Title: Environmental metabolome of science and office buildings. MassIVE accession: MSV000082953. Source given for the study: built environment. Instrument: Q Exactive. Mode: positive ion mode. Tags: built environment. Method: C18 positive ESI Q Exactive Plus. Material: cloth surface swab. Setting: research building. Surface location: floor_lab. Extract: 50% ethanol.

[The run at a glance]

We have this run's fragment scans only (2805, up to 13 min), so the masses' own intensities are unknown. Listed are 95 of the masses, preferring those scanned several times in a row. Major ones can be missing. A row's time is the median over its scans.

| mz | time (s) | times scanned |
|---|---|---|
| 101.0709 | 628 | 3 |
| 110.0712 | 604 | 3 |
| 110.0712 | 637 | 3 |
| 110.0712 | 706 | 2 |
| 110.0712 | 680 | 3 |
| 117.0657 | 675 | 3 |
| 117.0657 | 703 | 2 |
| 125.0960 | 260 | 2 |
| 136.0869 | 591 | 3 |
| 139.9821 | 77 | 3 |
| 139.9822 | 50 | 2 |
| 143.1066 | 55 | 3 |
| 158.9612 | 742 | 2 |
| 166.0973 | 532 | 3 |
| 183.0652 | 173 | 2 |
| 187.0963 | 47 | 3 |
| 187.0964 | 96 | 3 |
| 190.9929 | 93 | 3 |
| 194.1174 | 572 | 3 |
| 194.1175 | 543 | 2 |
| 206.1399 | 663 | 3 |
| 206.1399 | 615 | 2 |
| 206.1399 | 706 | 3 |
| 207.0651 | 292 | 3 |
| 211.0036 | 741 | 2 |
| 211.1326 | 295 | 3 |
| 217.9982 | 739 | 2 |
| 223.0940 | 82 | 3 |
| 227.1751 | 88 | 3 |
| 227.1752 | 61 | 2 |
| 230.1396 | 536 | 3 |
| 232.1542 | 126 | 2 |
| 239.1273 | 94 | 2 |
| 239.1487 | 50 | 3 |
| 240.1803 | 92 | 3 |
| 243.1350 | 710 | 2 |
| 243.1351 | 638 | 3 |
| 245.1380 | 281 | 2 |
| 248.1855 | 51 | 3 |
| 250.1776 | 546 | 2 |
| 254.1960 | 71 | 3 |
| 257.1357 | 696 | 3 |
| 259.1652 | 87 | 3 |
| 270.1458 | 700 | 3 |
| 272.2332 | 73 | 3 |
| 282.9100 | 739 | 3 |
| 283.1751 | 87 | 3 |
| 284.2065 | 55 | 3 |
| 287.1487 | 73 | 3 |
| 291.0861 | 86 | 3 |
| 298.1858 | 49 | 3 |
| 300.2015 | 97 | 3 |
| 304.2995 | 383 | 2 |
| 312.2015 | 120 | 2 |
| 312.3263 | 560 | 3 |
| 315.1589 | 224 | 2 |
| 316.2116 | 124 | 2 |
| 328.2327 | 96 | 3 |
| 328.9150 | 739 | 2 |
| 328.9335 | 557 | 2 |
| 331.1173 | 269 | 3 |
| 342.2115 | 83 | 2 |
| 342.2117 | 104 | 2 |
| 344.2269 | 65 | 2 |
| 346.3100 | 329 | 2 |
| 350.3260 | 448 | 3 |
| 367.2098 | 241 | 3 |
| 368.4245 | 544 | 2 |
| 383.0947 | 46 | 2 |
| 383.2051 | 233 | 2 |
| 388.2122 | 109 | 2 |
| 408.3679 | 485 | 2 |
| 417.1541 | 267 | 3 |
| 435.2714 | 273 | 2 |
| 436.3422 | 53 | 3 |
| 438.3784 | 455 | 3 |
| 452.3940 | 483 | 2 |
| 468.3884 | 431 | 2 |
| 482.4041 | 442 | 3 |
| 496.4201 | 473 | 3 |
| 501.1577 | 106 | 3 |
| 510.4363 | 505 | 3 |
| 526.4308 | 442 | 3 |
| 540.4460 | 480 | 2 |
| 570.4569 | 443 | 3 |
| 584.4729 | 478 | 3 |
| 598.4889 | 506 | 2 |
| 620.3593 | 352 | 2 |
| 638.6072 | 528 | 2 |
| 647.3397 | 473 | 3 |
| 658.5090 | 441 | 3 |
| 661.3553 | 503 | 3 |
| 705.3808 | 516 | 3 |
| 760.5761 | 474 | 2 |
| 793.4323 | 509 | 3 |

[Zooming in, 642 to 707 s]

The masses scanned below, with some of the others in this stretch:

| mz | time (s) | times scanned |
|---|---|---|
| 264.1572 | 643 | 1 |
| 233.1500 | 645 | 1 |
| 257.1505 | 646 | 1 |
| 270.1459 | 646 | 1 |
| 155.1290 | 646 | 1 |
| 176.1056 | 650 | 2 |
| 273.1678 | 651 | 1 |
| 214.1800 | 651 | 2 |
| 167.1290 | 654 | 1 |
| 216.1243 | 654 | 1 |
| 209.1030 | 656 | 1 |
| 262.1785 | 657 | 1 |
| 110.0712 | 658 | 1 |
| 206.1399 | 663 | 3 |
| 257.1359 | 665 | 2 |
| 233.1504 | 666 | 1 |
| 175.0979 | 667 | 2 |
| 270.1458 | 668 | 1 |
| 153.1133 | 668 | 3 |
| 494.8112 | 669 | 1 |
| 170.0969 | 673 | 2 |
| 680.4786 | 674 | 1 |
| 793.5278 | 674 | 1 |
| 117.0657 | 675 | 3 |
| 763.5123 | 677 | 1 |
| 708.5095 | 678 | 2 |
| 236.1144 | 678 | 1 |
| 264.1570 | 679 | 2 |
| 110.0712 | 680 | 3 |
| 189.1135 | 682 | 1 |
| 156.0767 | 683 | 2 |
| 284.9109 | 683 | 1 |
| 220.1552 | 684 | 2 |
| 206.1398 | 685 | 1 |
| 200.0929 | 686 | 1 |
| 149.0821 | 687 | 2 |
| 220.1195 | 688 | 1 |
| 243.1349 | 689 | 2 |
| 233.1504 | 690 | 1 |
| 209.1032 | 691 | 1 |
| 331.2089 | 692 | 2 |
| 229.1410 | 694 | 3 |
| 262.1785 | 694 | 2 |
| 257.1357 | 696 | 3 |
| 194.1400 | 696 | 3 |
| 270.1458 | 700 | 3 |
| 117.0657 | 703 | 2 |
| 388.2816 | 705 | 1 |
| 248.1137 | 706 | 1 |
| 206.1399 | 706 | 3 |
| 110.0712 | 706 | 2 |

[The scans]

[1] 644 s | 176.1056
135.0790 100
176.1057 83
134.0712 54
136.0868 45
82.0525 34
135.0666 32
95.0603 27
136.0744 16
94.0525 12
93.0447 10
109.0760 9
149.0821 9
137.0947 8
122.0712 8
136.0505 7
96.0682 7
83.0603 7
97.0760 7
By mass alone: 149.0821 C7H9N4+, 136.0868 C7H10N3+, 135.0666 C6H7N4+, 134.0712 C7H8N3+, 122.0712 C6H8N3+, 109.0760 C6H9N2+.

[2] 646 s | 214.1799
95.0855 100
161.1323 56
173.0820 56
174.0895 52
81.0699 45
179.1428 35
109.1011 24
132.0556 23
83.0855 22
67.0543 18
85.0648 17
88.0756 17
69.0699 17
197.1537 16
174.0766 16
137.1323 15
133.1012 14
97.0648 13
Ion C12H24NO2+, likely [M+NH4]+ of C12H20O2; structure open.
Peaks: 67.0543 C5H7+; 69.0699 C5H9+; 81.0699 C6H9+; 83.0855 C6H11+; 85.0648 C5H9O+; 95.0855 C7H11+; 97.0648 C6H9O+; 109.1011 C8H13+; 133.1012 C10H13+; 137.1323 C10H17+ loss of C2H7NO2; 161.1323 C12H17+ loss of 2 H2O + NH3; 179.1428 C12H19O+ loss of H2O + NH3; 197.1537 C12H21O2+ loss of NH3

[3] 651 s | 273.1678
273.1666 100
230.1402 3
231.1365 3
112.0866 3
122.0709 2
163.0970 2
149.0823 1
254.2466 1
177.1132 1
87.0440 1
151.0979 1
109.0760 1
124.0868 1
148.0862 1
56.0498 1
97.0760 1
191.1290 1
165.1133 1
By mass alone: 165.1133 C8H13N4+, 151.0979 C7H11N4+, 149.0823 C7H9N4+, 148.0862 C8H10N3+, 124.0868 C6H10N3+, 122.0709 C6H8N3+, 112.0866 C5H10N3+, 109.0760 C6H9N2+, 97.0760 C5H9N2+, 87.0440 C4H7O2+, 56.0498 C3H6N+.

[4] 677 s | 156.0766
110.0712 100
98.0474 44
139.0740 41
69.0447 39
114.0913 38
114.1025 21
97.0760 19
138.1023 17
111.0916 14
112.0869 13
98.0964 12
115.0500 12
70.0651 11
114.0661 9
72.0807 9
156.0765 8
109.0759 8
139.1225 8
[M+H]+ of C6H9N3O2, probably histidine, NC(Cc1c[nH]cn1)C(=O)O.
Ranked candidates for C6H9N3O2 [M+H]+: histidine, NC(Cc1c[nH]cn1)C(=O)O, p=0.75; none of these, p=0.25
Peaks: 69.0447 C3H5N2+ loss of C3H5NO2; 70.0651 C4H8N+ loss of C2H2N2O2; 72.0807 C4H10N+ loss of C2N2O2; 97.0760 C5H9N2+ loss of CHNO2; 110.0712 C5H8N3+ histidine immonium; 112.0869 C5H10N3+ loss of CO2; 114.0661 C4H8N3O+ loss of C2H2O; 115.0500 C4H7N2O2+ loss of C2H3N; 139.0740 C6H9N3O+•; 156.0765 C6H10N3O2+ (precursor)

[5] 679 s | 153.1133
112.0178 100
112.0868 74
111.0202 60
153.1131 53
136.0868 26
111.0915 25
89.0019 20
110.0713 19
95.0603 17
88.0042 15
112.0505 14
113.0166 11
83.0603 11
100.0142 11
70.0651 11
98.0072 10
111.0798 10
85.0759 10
The ion is C7H13N4+.

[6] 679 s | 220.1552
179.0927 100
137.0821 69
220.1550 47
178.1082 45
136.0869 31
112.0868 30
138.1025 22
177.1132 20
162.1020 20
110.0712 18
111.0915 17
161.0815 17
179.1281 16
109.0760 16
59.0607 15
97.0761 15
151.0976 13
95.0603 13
Best ion formula, uncertain: C11H18N5+.
Peaks: 59.0607 C2H7N2+; 95.0603 C5H7N2+; 97.0761 C5H9N2+; 109.0760 C6H9N2+; 110.0712 C5H8N3+; 111.0915 C6H11N2+; 112.0868 C5H10N3+; 136.0869 C7H10N3+ loss of C4H8N2; 137.0821 C6H9N4+ loss of C5H9N; 138.1025 C7H12N3+ loss of C4H6N2; 151.0976 C7H11N4+ loss of C4H7N; 161.0815 C8H9N4+ loss of C3H9N; 162.1020 C9H12N3+ loss of C2H6N2; 178.1082 C8H12N5+ loss of C3H6; 179.1281 C9H15N4+ loss of C2H3N; 220.1550 C11H18N5+ (precursor)

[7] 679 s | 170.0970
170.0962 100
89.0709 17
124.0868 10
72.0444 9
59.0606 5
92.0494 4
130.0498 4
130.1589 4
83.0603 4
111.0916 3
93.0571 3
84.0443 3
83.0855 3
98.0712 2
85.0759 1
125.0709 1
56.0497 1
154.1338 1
Best ion formula, uncertain: C12H12N+.

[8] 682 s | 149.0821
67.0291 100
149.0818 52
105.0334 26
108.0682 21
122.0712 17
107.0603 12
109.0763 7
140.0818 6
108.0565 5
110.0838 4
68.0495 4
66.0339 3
Ion C7H9N4+, likely [M+H]+ of C7H8N4; structure open.
Ranked candidates for C7H8N4 [M+H]+: (4,6-Dimethylpyrimidin-2-yl)cyanamide, Cc1cc(C)nc(NC#N)n1, p=0.09; (2,6-dimethylpyrimidin-4-yl)cyanamide, Cc1cc(NC#N)nc(C)n1, p=0.09; 5,7-dimethyl-[1,2,4]triazolo[1,5-a]pyrimidine, Cc1cc(C)n2ncnc2n1, p=0.06; none of these, p=0.76
Peaks: 67.0291 C3H3N2+ loss of C4H6N2; 107.0603 C6H7N2+ loss of CH2N2; 108.0682 C6H8N2+•; 109.0763 C6H9N2+ loss of CN2; 122.0712 C6H8N3+ loss of HCN; 149.0818 C7H9N4+ (precursor)

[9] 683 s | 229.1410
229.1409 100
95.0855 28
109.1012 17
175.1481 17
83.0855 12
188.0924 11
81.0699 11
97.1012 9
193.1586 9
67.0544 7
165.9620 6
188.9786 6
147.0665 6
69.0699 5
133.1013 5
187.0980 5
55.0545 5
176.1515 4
No annotation.

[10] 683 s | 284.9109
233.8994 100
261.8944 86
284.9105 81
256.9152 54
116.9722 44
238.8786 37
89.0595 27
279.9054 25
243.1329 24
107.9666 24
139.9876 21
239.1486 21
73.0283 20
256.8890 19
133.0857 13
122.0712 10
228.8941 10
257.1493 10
Likely inorganic or metal-containing ion.

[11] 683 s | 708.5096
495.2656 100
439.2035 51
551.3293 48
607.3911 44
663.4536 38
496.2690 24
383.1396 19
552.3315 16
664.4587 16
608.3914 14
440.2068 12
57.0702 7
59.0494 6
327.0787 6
Precursor loses C2H7N to 663.4536. By mass alone: 59.0494 C3H7O+, 57.0702 C4H9+.

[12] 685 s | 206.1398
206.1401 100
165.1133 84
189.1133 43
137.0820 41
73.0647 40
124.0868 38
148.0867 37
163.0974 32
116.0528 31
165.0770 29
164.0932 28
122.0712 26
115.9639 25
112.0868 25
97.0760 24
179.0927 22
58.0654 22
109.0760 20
Best ion formula, uncertain: C10H16N5+.
Peaks: 58.0654 C3H8N+; 97.0760 C5H9N2+; 109.0760 C6H9N2+ loss of C4H7N3; 112.0868 C5H10N3+ loss of C5H6N2; 122.0712 C6H8N3+ loss of C4H8N2; 124.0868 C6H10N3+ loss of C4H6N2; 137.0820 C6H9N4+ loss of C4H7N; 148.0867 C8H10N3+ loss of C2H6N2; 163.0974 C8H11N4+ loss of C2H5N; 164.0932 C7H10N5+ loss of C3H6; 165.1133 C8H13N4+ loss of C2H3N; 189.1133 C10H13N4+ loss of NH3; 206.1401 C10H16N5+ (precursor)

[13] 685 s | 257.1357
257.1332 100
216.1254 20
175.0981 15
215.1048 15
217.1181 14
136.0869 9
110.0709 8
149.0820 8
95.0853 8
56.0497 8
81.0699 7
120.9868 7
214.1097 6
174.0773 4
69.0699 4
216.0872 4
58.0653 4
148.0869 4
By mass alone: 149.0820 C7H9N4+, 148.0869 C8H10N3+, 136.0869 C7H10N3+, 110.0709 C5H8N3+, 95.0853 C7H11+, 81.0699 C6H9+, 69.0699 C5H9+, 58.0653 C3H8N+, 56.0497 C3H6N+.

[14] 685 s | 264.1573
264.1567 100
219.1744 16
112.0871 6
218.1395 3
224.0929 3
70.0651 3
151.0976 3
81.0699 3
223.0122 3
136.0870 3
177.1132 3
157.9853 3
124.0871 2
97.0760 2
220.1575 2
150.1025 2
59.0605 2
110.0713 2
By mass alone: 151.0976 C7H11N4+, 112.0871 C5H10N3+, 97.0760 C5H9N2+, 81.0699 C6H9+, 70.0651 C4H8N+, 59.0605 C2H7N2+.

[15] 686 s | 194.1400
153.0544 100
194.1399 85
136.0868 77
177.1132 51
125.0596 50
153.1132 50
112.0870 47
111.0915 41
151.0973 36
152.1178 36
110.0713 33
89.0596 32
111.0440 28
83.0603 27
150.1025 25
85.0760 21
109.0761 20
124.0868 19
Best ion formula, uncertain: C9H16N5+.
Peaks: 83.0603 C4H7N2+; 85.0760 C4H9N2+; 109.0761 C6H9N2+ loss of C3H7N3; 110.0713 C5H8N3+ loss of C4H8N2; 111.0915 C6H11N2+ loss of C3H5N3; 112.0870 C5H10N3+ loss of C4H6N2; 124.0868 C6H10N3+ loss of C3H6N2; 136.0868 C7H10N3+ loss of C2H6N2; 150.1025 C8H12N3+ loss of CH4N2; 151.0973 C7H11N4+ loss of C2H5N; 152.1178 C8H14N3+ loss of CH2N2; 153.1132 C7H13N4+ loss of C2H3N; 194.1399 C9H16N5+ (precursor)

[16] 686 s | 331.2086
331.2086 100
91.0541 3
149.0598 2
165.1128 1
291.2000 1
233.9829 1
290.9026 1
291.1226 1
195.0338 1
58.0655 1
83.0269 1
By mass alone: 91.0541 C7H7+, 58.0655 C3H8N+.

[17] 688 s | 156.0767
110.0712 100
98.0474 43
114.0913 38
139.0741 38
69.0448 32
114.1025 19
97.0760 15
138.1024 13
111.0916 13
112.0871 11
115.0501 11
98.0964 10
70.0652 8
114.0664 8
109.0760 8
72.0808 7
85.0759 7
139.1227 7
Tentatively histidine, NC(Cc1c[nH]cn1)C(=O)O (C6H9N3O2, [M+H]+).
Ranked candidates for C6H9N3O2 [M+H]+: histidine, NC(Cc1c[nH]cn1)C(=O)O, p=0.56; none of these, p=0.44
Peaks: 69.0448 C3H5N2+ loss of C3H5NO2; 70.0652 C4H8N+ loss of C2H2N2O2; 72.0808 C4H10N+ loss of C2N2O2; 85.0759 C4H9N2+ loss of C2HNO2; 97.0760 C5H9N2+ loss of CHNO2; 110.0712 C5H8N3+ loss of CH2O2; 112.0871 C5H10N3+ loss of CO2; 114.0664 C4H8N3O+ loss of C2H2O; 115.0501 C4H7N2O2+ loss of C2H3N; 139.0741 C6H9N3O+•

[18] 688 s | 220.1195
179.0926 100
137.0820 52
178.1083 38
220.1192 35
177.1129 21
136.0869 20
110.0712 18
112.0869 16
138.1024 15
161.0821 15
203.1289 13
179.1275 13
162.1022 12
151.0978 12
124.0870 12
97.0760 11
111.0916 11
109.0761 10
Best ion formula, uncertain: C10H14N5O+.
Peaks: 97.0760 C5H9N2+; 109.0761 C6H9N2+; 110.0712 C5H8N3+; 111.0916 C6H11N2+; 112.0869 C5H10N3+; 124.0870 C6H10N3+ loss of C4H4N2O; 136.0869 C7H10N3+ loss of C3H4N2O; 137.0820 C6H9N4+ loss of C4H5NO; 138.1024 C7H12N3+ loss of C3H2N2O; 151.0978 C7H11N4+ loss of C3H3NO; 161.0821 C8H9N4+ loss of C2H5NO; 162.1022 C9H12N3+ loss of CH2N2O; 178.1083 C8H12N5+ loss of C2H2O; 179.0926 C8H11N4O+ loss of C2H3N; 220.1192 C10H14N5O+ (precursor)

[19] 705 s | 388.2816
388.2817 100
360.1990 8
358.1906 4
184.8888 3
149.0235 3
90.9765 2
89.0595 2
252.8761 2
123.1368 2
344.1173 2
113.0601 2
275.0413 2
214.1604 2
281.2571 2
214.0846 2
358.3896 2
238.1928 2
By mass alone: 113.0601 C6H9O2+, 89.0595 C4H9O2+.

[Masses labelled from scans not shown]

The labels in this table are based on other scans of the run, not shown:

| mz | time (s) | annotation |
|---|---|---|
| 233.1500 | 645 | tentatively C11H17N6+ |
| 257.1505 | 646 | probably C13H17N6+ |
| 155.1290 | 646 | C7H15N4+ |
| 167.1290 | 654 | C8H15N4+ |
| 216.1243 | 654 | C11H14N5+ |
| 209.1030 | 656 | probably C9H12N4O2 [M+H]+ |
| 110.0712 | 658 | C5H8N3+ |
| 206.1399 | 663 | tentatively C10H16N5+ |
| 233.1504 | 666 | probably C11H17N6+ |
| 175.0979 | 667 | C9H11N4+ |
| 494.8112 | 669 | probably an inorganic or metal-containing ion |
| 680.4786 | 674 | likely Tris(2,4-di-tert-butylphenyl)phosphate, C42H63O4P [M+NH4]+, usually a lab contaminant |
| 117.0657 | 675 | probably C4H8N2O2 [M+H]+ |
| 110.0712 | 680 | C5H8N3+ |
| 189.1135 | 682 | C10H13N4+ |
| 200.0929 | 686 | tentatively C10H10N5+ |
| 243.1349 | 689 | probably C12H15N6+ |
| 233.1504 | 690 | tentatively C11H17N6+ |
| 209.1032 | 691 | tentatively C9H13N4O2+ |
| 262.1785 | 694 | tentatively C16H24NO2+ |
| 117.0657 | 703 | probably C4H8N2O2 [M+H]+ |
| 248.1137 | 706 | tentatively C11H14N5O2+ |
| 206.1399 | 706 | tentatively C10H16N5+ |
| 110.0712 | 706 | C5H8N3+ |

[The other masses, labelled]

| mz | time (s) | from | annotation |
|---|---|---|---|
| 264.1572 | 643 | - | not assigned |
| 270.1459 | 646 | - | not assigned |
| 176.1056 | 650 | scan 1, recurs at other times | not assigned (perhaps background, or a peak's tail) |
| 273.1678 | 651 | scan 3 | not assigned |
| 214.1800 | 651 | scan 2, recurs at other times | probably C12H20O2 [M+NH4]+ (perhaps background, or a peak's tail) |
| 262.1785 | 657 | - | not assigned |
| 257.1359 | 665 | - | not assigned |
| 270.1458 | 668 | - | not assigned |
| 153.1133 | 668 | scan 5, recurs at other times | probably C7H13N4+ (perhaps background, or a peak's tail) |
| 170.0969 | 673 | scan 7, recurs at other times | tentatively C12H12N+ (perhaps background, or a peak's tail) |
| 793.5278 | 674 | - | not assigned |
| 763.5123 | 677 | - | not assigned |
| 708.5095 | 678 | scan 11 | not assigned |
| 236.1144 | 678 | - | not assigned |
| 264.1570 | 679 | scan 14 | not assigned |
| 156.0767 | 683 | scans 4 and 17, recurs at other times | likely histidine, C6H9N3O2 [M+H]+ (perhaps background, or a peak's tail) |
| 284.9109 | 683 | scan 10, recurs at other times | probably an inorganic or metal-containing ion (perhaps background, or a peak's tail) |
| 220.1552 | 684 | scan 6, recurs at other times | tentatively C11H18N5+ (perhaps background, or a peak's tail) |
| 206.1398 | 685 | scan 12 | tentatively C10H16N5+ |
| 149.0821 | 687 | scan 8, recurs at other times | probably C7H8N4 [M+H]+ (perhaps background, or a peak's tail) |
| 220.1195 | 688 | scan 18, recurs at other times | tentatively C10H14N5O+ (perhaps background, or a peak's tail) |
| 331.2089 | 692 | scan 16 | not assigned |
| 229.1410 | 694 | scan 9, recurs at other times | not assigned (perhaps background, or a peak's tail) |
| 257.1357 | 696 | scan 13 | not assigned |
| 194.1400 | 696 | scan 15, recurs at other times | tentatively C9H16N5+ (perhaps background, or a peak's tail) |
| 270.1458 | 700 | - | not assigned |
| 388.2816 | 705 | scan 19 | not assigned |